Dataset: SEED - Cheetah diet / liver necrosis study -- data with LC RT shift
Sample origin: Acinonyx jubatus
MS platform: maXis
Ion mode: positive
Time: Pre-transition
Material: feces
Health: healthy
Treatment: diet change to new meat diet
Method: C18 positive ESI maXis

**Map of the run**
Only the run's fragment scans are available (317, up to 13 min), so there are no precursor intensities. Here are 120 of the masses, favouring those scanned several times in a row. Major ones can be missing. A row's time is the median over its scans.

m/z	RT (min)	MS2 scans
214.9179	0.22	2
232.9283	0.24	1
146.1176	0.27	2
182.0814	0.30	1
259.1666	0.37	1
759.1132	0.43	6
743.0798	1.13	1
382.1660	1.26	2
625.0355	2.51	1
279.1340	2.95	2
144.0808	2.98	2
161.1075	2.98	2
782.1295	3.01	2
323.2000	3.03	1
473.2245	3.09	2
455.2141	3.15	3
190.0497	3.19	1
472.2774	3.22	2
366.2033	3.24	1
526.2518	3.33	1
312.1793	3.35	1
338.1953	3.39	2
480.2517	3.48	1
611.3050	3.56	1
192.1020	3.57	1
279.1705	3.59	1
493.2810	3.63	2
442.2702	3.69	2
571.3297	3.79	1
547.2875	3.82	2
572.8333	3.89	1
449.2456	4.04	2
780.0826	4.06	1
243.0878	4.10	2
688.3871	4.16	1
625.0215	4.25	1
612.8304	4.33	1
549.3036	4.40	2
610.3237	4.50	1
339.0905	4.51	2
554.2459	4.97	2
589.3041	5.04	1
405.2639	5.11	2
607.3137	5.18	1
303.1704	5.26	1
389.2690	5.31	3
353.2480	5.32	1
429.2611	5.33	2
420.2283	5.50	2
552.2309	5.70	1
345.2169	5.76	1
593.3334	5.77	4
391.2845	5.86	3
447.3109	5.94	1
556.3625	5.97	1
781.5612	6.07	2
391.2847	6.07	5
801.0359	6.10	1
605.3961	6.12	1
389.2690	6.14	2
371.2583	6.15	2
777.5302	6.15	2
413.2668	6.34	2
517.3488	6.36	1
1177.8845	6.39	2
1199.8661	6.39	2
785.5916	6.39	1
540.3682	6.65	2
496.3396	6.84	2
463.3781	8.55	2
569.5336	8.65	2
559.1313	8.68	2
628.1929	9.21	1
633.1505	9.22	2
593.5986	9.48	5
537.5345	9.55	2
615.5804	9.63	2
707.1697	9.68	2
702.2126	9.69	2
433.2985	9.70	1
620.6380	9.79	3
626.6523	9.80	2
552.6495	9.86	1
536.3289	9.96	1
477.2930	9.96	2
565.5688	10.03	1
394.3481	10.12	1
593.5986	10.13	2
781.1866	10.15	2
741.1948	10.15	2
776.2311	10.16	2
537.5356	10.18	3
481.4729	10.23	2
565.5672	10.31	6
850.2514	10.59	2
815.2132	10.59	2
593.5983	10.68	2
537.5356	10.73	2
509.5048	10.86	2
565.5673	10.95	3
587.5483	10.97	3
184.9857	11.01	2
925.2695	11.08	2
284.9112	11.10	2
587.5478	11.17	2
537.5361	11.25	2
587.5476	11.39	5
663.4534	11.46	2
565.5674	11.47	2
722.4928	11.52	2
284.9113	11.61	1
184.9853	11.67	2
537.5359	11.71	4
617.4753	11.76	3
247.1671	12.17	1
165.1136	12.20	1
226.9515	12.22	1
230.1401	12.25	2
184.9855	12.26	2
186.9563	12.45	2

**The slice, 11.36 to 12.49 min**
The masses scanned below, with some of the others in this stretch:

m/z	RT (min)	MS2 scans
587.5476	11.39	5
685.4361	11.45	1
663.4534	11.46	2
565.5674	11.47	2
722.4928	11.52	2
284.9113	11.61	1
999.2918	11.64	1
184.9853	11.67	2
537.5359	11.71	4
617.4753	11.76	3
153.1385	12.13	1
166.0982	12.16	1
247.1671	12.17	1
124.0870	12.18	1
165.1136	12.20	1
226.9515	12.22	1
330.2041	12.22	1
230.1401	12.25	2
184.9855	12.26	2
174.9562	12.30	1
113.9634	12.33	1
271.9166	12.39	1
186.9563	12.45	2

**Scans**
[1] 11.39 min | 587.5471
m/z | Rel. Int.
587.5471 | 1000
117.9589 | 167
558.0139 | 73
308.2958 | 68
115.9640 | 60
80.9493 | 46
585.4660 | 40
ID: Reads as inorganic or metal-containing ion.

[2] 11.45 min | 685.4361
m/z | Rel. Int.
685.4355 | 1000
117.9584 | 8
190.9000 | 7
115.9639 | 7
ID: Tentatively Tris(2,4-di-tert-butylphenyl)phosphate, CC(C)(C)c1ccc(OP(=O)(Oc2ccc(C(C)(C)C)cc2C(C)(C)C)Oc2ccc(C(C)(C)C)cc2C(C)(C)C)c(C(C)(C)C)c1 (C42H63O4P, [M+Na]+). This scan alone may not settle the call.
Ranked candidates for C42H63O4P [M+Na]+: Tris(2,4-di-tert-butylphenyl)phosphate, CC(C)(C)c1ccc(OP(=O)(Oc2ccc(C(C)(C)C)cc2C(C)(C)C)Oc2ccc(C(C)(C)C)cc2C(C)(C)C)c(C(C)(C)C)c1: 0.63; something else: 0.37

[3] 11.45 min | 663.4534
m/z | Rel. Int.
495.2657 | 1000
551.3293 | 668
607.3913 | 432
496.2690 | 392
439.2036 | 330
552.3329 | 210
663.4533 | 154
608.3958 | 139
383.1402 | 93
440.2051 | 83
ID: Elutes with scan 2, and together they fit one molecule, C42H63O4P, as [M+Na]+ there and [M+H]+ here. C42H63O4P, seen as [M+H]+. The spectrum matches Tris(2,4-di-tert-butylphenyl)phosphate, CC(C)(C)c1ccc(OP(=O)(Oc2ccc(C(C)(C)C)cc2C(C)(C)C)Oc2ccc(C(C)(C)C)cc2C(C)(C)C)c(C(C)(C)C)c1 (MSI level 2).
Peak assignments: 383.1402 C22H24O4P+; 439.2036 C26H32O4P+; 495.2657 C30H40O4P+ loss of C12H24; 551.3293 C34H48O4P+ loss of C8H16; 607.3913 C38H56O4P+ loss of C4H8; 663.4533 precursor

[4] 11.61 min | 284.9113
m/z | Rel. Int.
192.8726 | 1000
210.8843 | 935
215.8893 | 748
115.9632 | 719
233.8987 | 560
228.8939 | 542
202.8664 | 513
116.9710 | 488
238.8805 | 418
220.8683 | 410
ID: Reads as inorganic or metal-containing ion.

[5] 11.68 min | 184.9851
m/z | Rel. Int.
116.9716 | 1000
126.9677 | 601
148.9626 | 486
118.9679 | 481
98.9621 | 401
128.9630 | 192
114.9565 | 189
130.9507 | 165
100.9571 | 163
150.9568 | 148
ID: Reads as inorganic or metal-containing ion.

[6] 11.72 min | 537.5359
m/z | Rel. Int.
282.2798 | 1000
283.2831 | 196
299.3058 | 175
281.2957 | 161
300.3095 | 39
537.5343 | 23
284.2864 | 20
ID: [M+H]+ of C34H68N2O2; a weak lead is N-[2-(hexadecanoylamino)ethyl]hexadecanamide, CCCCCCCCCCCCCCCC(=O)NCCNC(=O)CCCCCCCCCCCCCCC or something close to it.
Peak assignments: 281.2957 C18H37N2+; 282.2798 C18H36NO+; 299.3058 C18H39N2O+; 537.5343 precursor

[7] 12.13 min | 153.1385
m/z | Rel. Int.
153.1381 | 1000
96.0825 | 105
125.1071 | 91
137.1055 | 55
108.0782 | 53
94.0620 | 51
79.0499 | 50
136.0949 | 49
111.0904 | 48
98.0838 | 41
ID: Ion formula C9H17N2+; adduct and structure open. This scan alone may not settle the call.

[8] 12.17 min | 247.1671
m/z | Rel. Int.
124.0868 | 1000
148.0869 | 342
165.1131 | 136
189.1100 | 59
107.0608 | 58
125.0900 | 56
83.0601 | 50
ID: Ion formula probably C12H19N6+.
Peak assignments: 83.0601 C4H7N2+ loss of C8H12N4; 107.0608 C6H7N2+ loss of C6H12N4; 124.0868 C6H10N3+ loss of C6H9N3; 148.0869 C8H10N3+ loss of C4H9N3; 165.1131 C8H13N4+ loss of C4H6N2

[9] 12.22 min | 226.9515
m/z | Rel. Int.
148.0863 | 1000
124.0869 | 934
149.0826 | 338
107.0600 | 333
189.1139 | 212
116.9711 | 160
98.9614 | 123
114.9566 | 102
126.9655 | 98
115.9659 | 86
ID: Reads as salt cluster ion. This scan alone may not settle the call.

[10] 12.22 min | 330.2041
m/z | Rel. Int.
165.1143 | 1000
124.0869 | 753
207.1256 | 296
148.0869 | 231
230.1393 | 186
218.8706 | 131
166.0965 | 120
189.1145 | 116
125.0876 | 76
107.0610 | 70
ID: Low-mass fragments fit 124.0869 C6H10N3+, 107.0610 C6H7N2+. Formula: undetermined. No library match.

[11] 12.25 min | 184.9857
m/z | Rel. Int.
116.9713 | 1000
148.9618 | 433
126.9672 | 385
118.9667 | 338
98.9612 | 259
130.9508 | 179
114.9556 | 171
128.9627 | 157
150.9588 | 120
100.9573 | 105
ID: Reads as inorganic or metal-containing ion.

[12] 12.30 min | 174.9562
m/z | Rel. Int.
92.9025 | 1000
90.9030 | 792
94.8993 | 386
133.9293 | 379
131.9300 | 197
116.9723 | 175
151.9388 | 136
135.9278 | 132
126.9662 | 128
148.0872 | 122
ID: Reads as inorganic or metal-containing ion.

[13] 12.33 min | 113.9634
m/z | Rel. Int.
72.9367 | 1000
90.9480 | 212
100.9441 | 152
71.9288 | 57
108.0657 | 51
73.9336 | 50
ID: Reads as inorganic or metal-containing ion.

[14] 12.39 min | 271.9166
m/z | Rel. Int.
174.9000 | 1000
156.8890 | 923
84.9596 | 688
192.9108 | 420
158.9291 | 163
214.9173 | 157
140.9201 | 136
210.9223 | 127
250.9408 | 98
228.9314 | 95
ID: Reads as inorganic or metal-containing ion.

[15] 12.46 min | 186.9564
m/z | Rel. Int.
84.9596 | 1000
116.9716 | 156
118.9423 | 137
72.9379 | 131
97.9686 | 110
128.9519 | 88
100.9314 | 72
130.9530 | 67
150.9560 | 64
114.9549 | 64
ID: Reads as inorganic or metal-containing ion.

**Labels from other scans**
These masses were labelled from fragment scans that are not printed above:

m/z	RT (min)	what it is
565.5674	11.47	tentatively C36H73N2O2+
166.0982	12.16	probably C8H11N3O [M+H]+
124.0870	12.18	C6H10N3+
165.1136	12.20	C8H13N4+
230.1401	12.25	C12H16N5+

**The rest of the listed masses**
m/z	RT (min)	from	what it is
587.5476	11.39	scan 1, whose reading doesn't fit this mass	no label
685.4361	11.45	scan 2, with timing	probably [M+Na]+ of the molecule that gives 663.4534 (putatively Tris(2,4-di-tert-butylphenyl)phosphate), usually a lab contaminant
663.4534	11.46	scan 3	putatively Tris(2,4-di-tert-butylphenyl)phosphate, C42H63O4P [M+H]+, usually a lab contaminant
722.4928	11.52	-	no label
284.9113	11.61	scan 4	probably an inorganic or metal-containing ion
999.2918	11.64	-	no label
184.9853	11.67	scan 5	probably an inorganic or metal-containing ion
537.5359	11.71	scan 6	tentatively N-[2-(hexadecanoylamino)ethyl]hexadecanamide or an isomer, C34H68N2O2 [M+H]+, usually a lab contaminant
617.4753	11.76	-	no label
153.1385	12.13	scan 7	probably C9H17N2+
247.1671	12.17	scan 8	tentatively C12H19N6+
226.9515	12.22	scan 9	probably a salt cluster ion
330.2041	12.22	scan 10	no label
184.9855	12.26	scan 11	probably an inorganic or metal-containing ion
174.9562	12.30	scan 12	probably an inorganic or metal-containing ion
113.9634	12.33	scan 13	probably an inorganic or metal-containing ion
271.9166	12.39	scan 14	probably an inorganic or metal-containing ion
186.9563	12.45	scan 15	probably an inorganic or metal-containing ion

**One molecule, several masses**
- At 11.46 min, 2 masses probably come from one molecule, putatively Tris(2,4-di-tert-butylphenyl)phosphate (C42H63O4P), usually a lab contaminant: 663.4534 [M+H]+ and 685.4361 [M+Na]+.